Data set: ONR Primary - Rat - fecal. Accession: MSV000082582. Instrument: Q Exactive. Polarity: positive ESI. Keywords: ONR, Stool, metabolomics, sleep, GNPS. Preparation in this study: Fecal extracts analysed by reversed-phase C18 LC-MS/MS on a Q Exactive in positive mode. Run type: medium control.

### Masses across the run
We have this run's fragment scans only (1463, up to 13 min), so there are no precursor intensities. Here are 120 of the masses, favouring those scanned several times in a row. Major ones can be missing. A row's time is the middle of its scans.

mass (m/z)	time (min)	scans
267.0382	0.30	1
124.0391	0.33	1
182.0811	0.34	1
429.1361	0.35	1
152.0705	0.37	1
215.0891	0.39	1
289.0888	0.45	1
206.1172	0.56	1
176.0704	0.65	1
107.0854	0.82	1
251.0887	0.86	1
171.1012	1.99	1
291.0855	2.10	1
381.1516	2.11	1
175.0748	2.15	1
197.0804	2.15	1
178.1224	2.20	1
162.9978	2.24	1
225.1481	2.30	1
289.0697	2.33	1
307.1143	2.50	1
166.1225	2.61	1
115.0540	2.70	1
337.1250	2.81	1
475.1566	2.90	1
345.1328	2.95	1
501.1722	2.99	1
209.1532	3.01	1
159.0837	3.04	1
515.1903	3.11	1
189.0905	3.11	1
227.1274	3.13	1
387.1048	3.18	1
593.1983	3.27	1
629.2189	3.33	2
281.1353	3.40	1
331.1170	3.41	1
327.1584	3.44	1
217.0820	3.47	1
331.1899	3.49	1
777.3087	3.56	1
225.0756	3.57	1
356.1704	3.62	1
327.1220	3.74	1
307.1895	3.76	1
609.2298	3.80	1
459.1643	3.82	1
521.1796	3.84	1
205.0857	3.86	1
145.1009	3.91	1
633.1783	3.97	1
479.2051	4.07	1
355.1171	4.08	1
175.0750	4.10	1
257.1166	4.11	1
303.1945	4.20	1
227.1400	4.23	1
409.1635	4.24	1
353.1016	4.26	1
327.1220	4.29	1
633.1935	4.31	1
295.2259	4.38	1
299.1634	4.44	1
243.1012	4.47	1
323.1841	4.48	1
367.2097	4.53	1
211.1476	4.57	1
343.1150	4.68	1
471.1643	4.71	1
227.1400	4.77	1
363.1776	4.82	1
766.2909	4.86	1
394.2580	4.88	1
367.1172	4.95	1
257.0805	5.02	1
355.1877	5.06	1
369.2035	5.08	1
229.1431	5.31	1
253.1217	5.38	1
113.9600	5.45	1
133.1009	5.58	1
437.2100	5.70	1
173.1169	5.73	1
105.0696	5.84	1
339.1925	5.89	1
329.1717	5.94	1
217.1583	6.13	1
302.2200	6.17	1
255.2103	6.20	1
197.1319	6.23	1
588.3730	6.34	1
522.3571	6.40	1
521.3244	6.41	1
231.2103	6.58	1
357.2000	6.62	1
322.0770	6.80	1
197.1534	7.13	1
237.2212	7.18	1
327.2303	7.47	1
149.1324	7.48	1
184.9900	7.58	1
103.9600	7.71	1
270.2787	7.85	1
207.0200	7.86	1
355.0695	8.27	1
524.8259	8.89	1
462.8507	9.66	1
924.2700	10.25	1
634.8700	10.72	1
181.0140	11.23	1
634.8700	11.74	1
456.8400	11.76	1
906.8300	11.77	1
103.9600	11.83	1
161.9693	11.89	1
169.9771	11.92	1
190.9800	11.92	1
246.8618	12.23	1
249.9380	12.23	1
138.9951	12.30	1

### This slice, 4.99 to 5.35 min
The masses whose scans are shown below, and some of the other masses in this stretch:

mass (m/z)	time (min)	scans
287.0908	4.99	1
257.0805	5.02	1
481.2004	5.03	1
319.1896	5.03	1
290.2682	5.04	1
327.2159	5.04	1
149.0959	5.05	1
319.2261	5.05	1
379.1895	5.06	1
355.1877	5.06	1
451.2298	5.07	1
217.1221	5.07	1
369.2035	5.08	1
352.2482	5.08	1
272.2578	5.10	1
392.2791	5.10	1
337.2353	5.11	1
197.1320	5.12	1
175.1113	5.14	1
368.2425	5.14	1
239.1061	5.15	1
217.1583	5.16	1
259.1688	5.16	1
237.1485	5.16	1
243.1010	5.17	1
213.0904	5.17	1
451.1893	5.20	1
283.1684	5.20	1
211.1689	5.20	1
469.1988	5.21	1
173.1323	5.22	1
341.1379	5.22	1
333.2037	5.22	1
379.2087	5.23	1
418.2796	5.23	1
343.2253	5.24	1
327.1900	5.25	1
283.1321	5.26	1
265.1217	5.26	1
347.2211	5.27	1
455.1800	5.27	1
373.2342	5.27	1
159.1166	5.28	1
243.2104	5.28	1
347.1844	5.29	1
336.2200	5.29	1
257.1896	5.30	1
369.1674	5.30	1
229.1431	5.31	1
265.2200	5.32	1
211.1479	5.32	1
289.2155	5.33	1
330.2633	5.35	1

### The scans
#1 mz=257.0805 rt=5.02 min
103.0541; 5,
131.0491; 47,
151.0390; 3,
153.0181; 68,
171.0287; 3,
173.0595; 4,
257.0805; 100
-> Level 2: Pinocembrin | C15H12O4 | [M+H]+ | O=C1CC(c2ccccc2)Oc2cc(O)cc(O)c21.
Peak formulas, by exact mass:
- m/z 103.0541 C8H7+
- m/z 131.0491 C9H7O+
- m/z 151.0390 C8H7O3+
- m/z 153.0181 C7H5O4+
- m/z 173.0595 C11H9O2+ (loss of C4H4O2)
- m/z 257.0805 precursor

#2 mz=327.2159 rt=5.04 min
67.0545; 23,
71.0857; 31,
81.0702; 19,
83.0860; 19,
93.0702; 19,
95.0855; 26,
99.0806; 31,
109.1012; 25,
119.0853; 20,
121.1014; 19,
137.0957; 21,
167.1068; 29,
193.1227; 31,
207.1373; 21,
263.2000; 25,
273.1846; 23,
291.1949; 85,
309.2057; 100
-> Ion C18H31O5+, likely [M+H]+ of C18H30O5; structure open. (p = 0.84).
Peak formulas, by exact mass:
- m/z 67.0545 C5H7+
- m/z 71.0857 C5H11+
- m/z 81.0702 C6H9+
- m/z 83.0860 C6H11+
- m/z 93.0702 C7H9+
- m/z 95.0855 C7H11+
- m/z 99.0806 C6H11O+
- m/z 109.1012 C8H13+
- m/z 119.0853 C9H11+
- m/z 121.1014 C9H13+
- m/z 137.0957 C9H13O+
- m/z 167.1068 C10H15O2+
- m/z 193.1227 C12H17O2+
- m/z 207.1373 C13H19O2+
- m/z 263.2000 C17H27O2+ (loss of CH2O2 + H2O)
- m/z 273.1846 C18H25O2+ (loss of 3 H2O)
- m/z 291.1949 C18H27O3+ (loss of 2 H2O)
- m/z 309.2057 C18H29O4+ (loss of H2O)

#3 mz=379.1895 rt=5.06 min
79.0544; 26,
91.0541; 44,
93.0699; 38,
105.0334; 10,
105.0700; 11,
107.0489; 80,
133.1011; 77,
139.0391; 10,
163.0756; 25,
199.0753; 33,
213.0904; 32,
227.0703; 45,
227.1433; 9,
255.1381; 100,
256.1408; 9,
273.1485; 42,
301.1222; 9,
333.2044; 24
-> Tentative composition C24H27O4+. (p = 0.68).
Peak formulas, by exact mass:
- m/z 79.0544 C6H7+
- m/z 91.0541 C7H7+
- m/z 93.0699 C7H9+
- m/z 105.0334 C7H5O+
- m/z 105.0700 C8H9+
- m/z 107.0489 C7H7O+
- m/z 133.1011 C10H13+
- m/z 139.0391 C7H7O3+
- m/z 163.0756 C10H11O2+
- m/z 199.0753 C13H11O2+
- m/z 213.0904 C14H13O2+
- m/z 227.0703 C14H11O3+
- m/z 227.1433 C16H19O+
- m/z 255.1381 C17H19O2+
- m/z 273.1485 C17H21O3+
- m/z 301.1222 C21H17O2+

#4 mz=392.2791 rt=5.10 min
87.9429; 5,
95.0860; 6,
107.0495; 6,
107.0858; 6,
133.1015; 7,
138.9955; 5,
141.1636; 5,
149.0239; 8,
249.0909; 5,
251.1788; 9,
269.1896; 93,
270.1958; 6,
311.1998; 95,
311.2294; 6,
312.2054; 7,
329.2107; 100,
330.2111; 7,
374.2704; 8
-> Ion C23H38NO4+, likely [M+NH4]+ of C23H34O4; structure open. (p = 0.79).
Peak formulas, by exact mass:
- m/z 95.0860 C7H11+
- m/z 107.0495 C7H7O+
- m/z 107.0858 C8H11+
- m/z 133.1015 C10H13+
- m/z 141.1636 C10H21+
- m/z 149.0239 C8H5O3+
- m/z 311.1998 C21H27O2+
- m/z 329.2107 C21H29O3+

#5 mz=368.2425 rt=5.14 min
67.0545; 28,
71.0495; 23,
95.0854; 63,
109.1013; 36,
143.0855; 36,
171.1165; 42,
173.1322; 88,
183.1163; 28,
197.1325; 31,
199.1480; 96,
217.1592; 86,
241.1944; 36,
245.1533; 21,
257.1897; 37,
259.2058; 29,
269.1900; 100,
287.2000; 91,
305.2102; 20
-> Ion formula C20H34NO5+; adduct and structure open. (p = 1.00).
Peak formulas, by exact mass:
- m/z 67.0545 C5H7+
- m/z 71.0495 C4H7O+
- m/z 95.0854 C7H11+
- m/z 109.1013 C8H13+
- m/z 143.0855 C11H11+
- m/z 171.1165 C13H15+
- m/z 173.1322 C13H17+
- m/z 183.1163 C14H15+
- m/z 197.1325 C15H17+
- m/z 199.1480 C15H19+
- m/z 217.1592 C15H21O+
- m/z 241.1944 C18H25+
- m/z 257.1897 C18H25O+
- m/z 259.2058 C18H27O+
- m/z 269.1900 C19H25O+
- m/z 287.2000 C19H27O2+
- m/z 305.2102 C19H29O3+ (loss of CH5NO2)

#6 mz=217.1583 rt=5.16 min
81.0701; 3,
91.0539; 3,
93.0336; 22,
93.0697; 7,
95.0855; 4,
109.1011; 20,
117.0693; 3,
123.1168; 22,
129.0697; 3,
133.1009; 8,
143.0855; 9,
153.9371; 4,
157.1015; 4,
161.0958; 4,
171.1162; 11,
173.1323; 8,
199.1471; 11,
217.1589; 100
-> Ion formula C15H21O+; adduct and structure open. (p = 1.00).
Peak formulas, by exact mass:
- m/z 81.0701 C6H9+
- m/z 91.0539 C7H7+
- m/z 93.0336 C6H5O+
- m/z 93.0697 C7H9+
- m/z 95.0855 C7H11+
- m/z 109.1011 C8H13+
- m/z 117.0693 C9H9+
- m/z 123.1168 C9H15+ (loss of C6H6O)
- m/z 129.0697 C10H9+ (loss of C5H12O)
- m/z 133.1009 C10H13+ (loss of C5H8O)
- m/z 143.0855 C11H11+ (loss of C4H10O)
- m/z 157.1015 C12H13+ (loss of C3H8O)
- m/z 161.0958 C11H13O+ (loss of C4H8)
- m/z 171.1162 C13H15+ (loss of C2H6O)
- m/z 173.1323 C13H17+ (loss of C2H4O)
- m/z 199.1471 C15H19+ (loss of H2O)
- m/z 217.1589 precursor

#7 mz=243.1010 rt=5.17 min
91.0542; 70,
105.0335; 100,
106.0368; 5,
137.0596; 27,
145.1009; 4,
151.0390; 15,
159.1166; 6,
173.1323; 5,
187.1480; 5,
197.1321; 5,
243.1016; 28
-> Ion formula C15H15O3+; adduct and structure open. (p = 1.00).
Peak formulas, by exact mass:
- m/z 91.0542 C7H7+
- m/z 105.0335 C7H5O+
- m/z 137.0596 C8H9O2+
- m/z 145.1009 C11H13+ (loss of C4H2O3)
- m/z 151.0390 C8H7O3+ (loss of C7H8)
- m/z 159.1166 C12H15+ (loss of C3O3)
- m/z 243.1016 precursor

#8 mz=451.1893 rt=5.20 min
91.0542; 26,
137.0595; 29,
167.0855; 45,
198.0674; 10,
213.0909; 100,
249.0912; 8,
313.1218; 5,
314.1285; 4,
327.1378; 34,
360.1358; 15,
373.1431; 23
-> Mass differences fit C6H6 to 373.1431. Tentative formulas, best first: C30H27O4+, score 0.86; C22H31N2O6S+, score 0.10. Under C30H27O4+: assigned ions: 373.1431 C24H21O4+, 327.1378 C23H19O2+, 313.1218 C22H17O2+, 249.0912 C17H13O2+, 213.0909 C14H13O2+, 167.0855 C13H11+, 137.0595 C8H9O2+, 91.0542 C7H7+. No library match.

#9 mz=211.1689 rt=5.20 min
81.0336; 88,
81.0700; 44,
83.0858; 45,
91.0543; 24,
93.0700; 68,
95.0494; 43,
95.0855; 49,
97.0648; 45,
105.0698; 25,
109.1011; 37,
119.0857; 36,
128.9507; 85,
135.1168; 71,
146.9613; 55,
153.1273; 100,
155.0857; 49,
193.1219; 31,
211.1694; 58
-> Ion C13H23O2+, likely [M+H]+ of C13H22O2; structure open. (p = 0.82).
Peak formulas, by exact mass:
- m/z 81.0336 C5H5O+
- m/z 81.0700 C6H9+
- m/z 83.0858 C6H11+
- m/z 91.0543 C7H7+
- m/z 93.0700 C7H9+
- m/z 95.0494 C6H7O+
- m/z 95.0855 C7H11+
- m/z 97.0648 C6H9O+
- m/z 105.0698 C8H9+
- m/z 109.1011 C8H13+
- m/z 135.1168 C10H15+ (loss of C3H8O2)
- m/z 153.1273 C10H17O+ (loss of C3H6O)
- m/z 211.1694 precursor

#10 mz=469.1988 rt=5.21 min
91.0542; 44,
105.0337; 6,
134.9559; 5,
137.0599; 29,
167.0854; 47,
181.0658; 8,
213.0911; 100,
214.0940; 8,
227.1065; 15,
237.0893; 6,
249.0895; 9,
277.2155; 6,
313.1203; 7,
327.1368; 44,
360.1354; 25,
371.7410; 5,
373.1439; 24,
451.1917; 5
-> Low-mass fragments fit 137.0599 C8H9O2+, 91.0542 C7H7+. Tentative formulas, best first: C25H30ClN4O3+, score 0.09. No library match.

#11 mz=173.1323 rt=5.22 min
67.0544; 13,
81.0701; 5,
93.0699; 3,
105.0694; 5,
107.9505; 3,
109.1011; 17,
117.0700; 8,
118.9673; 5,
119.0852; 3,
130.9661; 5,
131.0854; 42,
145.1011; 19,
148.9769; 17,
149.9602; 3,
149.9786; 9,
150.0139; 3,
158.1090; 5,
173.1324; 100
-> Ion formula C13H17+; adduct and structure open. This scan alone may not settle the call. (p = 0.96).
Peak formulas, by exact mass:
- m/z 67.0544 C5H7+
- m/z 81.0701 C6H9+ (loss of C7H8)
- m/z 93.0699 C7H9+ (loss of C6H8)
- m/z 105.0694 C8H9+ (loss of C5H8)
- m/z 109.1011 C8H13+ (loss of C5H4)
- m/z 117.0700 C9H9+ (loss of C4H8)
- m/z 119.0852 C9H11+ (loss of C4H6)
- m/z 131.0854 C10H11+ (loss of C3H6)
- m/z 145.1011 C11H13+ (loss of C2H4)
- m/z 158.1090 C12H14+•
- m/z 173.1324 precursor
Structure candidates, most likely first:
- 4,6,7-trimethyl-1,2,3,4-tetrahydronaphthalen-1-ol, Cc1cc2c(cc1C)C(O)CCC2C as [M+H-H2O]+: 0.09
- 2,2,4,7-tetramethyl-1,3-dihydroinden-1-ol, Cc1ccc(C)c2c1CC(C)(C)C2O as [M+H-H2O]+: 0.04
- 1,1,6-Trimethyl-1,2-dihydronaphthalene, Cc1ccc2c(c1)C=CCC2(C)C as [M+H]+: 0.03
- something else: 0.84

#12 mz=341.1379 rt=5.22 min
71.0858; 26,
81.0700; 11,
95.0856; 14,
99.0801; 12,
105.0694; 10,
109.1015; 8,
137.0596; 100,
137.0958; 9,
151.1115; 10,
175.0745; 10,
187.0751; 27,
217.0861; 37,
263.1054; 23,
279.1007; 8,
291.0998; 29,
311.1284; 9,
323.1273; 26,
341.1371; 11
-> Ion formula C20H21O5+; adduct and structure open. (p = 1.00).
Peak formulas, by exact mass:
- m/z 71.0858 C5H11+
- m/z 81.0700 C6H9+
- m/z 95.0856 C7H11+
- m/z 99.0801 C6H11O+
- m/z 105.0694 C8H9+
- m/z 109.1015 C8H13+
- m/z 137.0596 C8H9O2+
- m/z 137.0958 C9H13O+
- m/z 151.1115 C10H15O+
- m/z 175.0745 C11H11O2+
- m/z 187.0751 C12H11O2+
- m/z 217.0861 C13H13O3+
- m/z 279.1007 C18H15O3+ (loss of C2H6O2)
- m/z 311.1284 C19H19O4+ (loss of CH2O)
- m/z 323.1273 C20H19O4+ (loss of H2O)
- m/z 341.1371 precursor

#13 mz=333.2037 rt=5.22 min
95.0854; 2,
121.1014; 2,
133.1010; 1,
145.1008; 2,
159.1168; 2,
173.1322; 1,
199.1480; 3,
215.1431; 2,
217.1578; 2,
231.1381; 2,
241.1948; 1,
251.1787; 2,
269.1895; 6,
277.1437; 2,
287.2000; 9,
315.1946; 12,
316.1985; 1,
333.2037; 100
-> Mass differences fit H2O to 315.1946. Low-mass fragments fit 145.1008 C11H13+, 133.1010 C10H13+, 121.1014 C9H13+, 95.0854 C7H11+. No formula scored well. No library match.

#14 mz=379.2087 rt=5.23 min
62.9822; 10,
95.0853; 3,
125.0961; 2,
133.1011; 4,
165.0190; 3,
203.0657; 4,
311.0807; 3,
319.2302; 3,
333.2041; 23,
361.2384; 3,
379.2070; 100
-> Tentative composition C19H32NaO6+. (p = 0.86).
Peak formulas, by exact mass:
- m/z 95.0853 C7H11+
- m/z 125.0961 C8H13O+
- m/z 133.1011 C10H13+
- m/z 165.0190 C8H5O4+
- m/z 333.2041 C18H30NaO4+ (loss of CH2O2)
- m/z 379.2070 precursor
Structure candidates for C19H32O6 [M+Na]+, most likely first:
- COCCCCC=CC1CCCC1CC=CCC(O)C(O)(O)C(=O)O: 0.12
- CCOCCCC=CC1CCCC1CC=CCC(O)C(O)(O)C(=O)O: 0.05
- CC(C)(CCC(=O)CCCC(=O)CCC(C)(C)CC(=O)O)COC=O: 0.05
- 14-formyloxy-2,2,14-trimethyl-6,10-dioxopentadecanoic acid, CC(C)(CCCC(=O)CCCC(=O)CCCC(C)(C)C(=O)O)OC=O: 0.04
- something else: 0.74

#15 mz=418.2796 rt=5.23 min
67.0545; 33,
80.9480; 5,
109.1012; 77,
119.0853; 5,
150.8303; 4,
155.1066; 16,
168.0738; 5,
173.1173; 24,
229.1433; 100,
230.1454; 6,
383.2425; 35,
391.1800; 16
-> Tentative composition C21H40NO7+.
Peak formulas, by exact mass:
- m/z 67.0545 C5H7+
- m/z 109.1012 C8H13+
- m/z 119.0853 C9H11+
- m/z 155.1066 C9H15O2+
- m/z 173.1173 C9H17O3+
- m/z 229.1433 C12H21O4+
- m/z 383.2425 C21H35O6+ (loss of H2O + NH3)

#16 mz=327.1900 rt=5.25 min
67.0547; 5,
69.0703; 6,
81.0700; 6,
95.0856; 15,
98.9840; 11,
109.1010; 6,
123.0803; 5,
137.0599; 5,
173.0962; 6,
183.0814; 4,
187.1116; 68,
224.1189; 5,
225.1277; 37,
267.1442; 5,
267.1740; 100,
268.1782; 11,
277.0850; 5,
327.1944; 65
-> Low-mass fragments fit 123.0803 C8H11O+, 109.1010 C8H13+, 95.0856 C7H11+, 81.0700 C6H9+, 69.0703 C5H9+. No formula scored well. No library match.

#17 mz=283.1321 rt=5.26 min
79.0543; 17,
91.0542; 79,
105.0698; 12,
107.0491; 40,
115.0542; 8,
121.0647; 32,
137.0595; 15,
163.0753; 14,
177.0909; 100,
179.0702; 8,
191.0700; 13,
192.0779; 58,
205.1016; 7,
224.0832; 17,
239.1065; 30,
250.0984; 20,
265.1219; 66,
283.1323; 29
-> Ion formula C18H19O3+; adduct and structure open. (p = 0.99).
Peak formulas, by exact mass:
- m/z 79.0543 C6H7+
- m/z 91.0542 C7H7+
- m/z 105.0698 C8H9+
- m/z 107.0491 C7H7O+
- m/z 115.0542 C9H7+
- m/z 121.0647 C8H9O+
- m/z 137.0595 C8H9O2+
- m/z 163.0753 C10H11O2+
- m/z 177.0909 C11H13O2+
- m/z 179.0702 C10H11O3+
- m/z 191.0700 C11H11O3+ (loss of C7H8)
- m/z 192.0779 C11H12O3+•
- m/z 205.1016 C16H13+ (loss of C2H6O3)
- m/z 224.0832 C15H12O2+•
- m/z 239.1065 C16H15O2+ (loss of C2H4O)
- m/z 250.0984 C17H14O2+•
- m/z 265.1219 C18H17O2+ (loss of H2O)
- m/z 283.1323 precursor

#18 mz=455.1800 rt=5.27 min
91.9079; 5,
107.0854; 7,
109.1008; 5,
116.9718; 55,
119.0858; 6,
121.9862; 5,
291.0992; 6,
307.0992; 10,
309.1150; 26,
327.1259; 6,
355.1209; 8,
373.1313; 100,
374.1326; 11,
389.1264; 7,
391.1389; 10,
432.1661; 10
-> Low-mass fragments fit 119.0858 C9H11+, 109.1008 C8H13+, 107.0854 C8H11+. No formula scored well. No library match.

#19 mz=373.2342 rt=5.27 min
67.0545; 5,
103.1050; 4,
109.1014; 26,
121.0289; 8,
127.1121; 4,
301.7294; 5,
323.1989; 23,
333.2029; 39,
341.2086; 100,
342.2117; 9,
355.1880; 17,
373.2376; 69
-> Tentative composition C21H34NaO4+. (p = 0.58).
Peak formulas, by exact mass:
- m/z 67.0545 C5H7+
- m/z 109.1014 C8H13+
- m/z 121.0289 C7H5O2+
- m/z 127.1121 C8H15O+
- m/z 333.2029 C18H30NaO4+ (loss of C3H4)
- m/z 341.2086 C20H30NaO3+ (loss of CH4O)
- m/z 373.2376 precursor

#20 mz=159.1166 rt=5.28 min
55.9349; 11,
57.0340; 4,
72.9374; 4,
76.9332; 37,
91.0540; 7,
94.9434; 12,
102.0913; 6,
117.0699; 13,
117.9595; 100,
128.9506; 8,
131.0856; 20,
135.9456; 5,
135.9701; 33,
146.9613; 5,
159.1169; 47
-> Ion formula C12H15+; adduct and structure open. This scan alone may not settle the call. Some main peaks are unassigned, so the spectrum may be mixed.

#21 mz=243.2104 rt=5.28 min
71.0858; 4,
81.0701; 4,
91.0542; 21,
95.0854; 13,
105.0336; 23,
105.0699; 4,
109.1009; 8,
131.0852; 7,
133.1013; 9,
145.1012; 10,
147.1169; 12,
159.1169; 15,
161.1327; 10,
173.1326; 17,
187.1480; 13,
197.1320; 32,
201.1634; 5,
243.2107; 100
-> Tentative composition C18H27+. (p = 0.78).
Peak formulas, by exact mass:
- m/z 71.0858 C5H11+
- m/z 81.0701 C6H9+
- m/z 91.0542 C7H7+
- m/z 95.0854 C7H11+
- m/z 105.0699 C8H9+
- m/z 109.1009 C8H13+
- m/z 131.0852 C10H11+
- m/z 133.1013 C10H13+
- m/z 145.1012 C11H13+ (loss of C7H14)
- m/z 147.1169 C11H15+ (loss of C7H12)
- m/z 159.1169 C12H15+ (loss of C6H12)
- m/z 161.1327 C12H17+ (loss of C6H10)
- m/z 173.1326 C13H17+ (loss of C5H10)
- m/z 187.1480 C14H19+ (loss of C4H8)
- m/z 201.1634 C15H21+ (loss of C3H6)
- m/z 243.2107 precursor

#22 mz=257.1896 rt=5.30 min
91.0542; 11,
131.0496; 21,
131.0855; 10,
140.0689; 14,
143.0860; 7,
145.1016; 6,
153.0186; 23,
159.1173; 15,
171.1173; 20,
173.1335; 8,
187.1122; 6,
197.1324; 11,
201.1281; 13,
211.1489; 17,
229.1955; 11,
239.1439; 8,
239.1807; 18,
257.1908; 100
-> Ion formula C18H25O+; adduct and structure open. (p = 1.00).
Peak formulas, by exact mass:
- m/z 91.0542 C7H7+
- m/z 131.0496 C9H7O+
- m/z 131.0855 C10H11+
- m/z 143.0860 C11H11+
- m/z 145.1016 C11H13+
- m/z 159.1173 C12H15+ (loss of C6H10O)
- m/z 171.1173 C13H15+ (loss of C5H10O)
- m/z 187.1122 C13H15O+ (loss of C5H10)
- m/z 197.1324 C15H17+ (loss of C3H8O)
- m/z 201.1281 C14H17O+ (loss of C4H8)
- m/z 211.1489 C16H19+ (loss of C2H6O)
- m/z 229.1955 C17H25+ (loss of CO)
- m/z 257.1908 precursor

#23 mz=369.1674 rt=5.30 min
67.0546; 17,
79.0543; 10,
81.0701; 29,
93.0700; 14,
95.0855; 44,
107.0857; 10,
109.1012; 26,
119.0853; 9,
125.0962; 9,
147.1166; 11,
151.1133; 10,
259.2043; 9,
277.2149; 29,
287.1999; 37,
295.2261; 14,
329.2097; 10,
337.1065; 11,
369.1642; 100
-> Low-mass fragments fit 147.1166 C11H15+, 125.0962 C8H13O+, 119.0853 C9H11+, 109.1012 C8H13+, 107.0857 C8H11+, 95.0855 C7H11+, 93.0700 C7H9+, 81.0701 C6H9+, 79.0543 C6H7+, 67.0546 C5H7+. No formula scored well. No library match.

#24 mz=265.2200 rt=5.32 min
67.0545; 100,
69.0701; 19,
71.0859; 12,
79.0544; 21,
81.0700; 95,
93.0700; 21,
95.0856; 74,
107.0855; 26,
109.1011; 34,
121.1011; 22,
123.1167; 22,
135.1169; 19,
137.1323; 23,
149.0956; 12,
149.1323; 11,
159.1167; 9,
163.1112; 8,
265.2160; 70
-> No formula scored well. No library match.

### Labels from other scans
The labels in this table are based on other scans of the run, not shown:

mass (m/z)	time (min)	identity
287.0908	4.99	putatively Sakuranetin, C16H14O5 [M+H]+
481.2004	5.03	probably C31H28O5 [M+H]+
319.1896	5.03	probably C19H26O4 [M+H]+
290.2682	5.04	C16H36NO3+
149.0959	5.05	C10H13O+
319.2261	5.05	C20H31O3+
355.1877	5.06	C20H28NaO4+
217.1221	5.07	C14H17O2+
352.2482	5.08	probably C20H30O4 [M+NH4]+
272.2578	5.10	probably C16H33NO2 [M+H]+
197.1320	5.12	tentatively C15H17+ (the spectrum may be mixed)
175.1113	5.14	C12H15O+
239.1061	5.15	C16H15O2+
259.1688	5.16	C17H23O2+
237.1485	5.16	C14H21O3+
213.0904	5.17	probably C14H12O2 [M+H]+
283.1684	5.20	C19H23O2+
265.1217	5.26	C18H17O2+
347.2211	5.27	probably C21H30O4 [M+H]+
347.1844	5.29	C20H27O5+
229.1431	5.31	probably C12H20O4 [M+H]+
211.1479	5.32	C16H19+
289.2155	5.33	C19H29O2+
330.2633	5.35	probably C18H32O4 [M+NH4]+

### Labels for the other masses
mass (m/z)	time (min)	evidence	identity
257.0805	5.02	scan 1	putatively Pinocembrin, C15H12O4 [M+H]+
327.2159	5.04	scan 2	probably C18H30O5 [M+H]+
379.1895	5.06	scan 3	tentatively C24H27O4+
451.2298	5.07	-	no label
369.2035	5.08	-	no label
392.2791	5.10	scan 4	probably C23H34O4 [M+NH4]+
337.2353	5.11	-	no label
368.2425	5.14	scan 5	C20H34NO5+
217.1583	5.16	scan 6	C15H21O+
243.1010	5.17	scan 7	C15H15O3+
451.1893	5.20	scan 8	no label
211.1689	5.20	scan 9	probably C13H22O2 [M+H]+
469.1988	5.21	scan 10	no label
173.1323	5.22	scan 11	probably C13H17+
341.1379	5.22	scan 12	C20H21O5+
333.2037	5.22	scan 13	no label
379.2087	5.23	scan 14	tentatively C19H32NaO6+
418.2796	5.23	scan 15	tentatively C21H40NO7+
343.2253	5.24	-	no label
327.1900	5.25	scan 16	no label
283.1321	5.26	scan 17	C18H19O3+
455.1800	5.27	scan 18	no label
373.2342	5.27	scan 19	tentatively C21H34NaO4+
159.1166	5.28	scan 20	probably C12H15+ (the spectrum may be mixed)
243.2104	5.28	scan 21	tentatively C18H27+
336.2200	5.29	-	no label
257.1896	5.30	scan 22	C18H25O+
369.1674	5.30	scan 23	no label
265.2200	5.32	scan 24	no label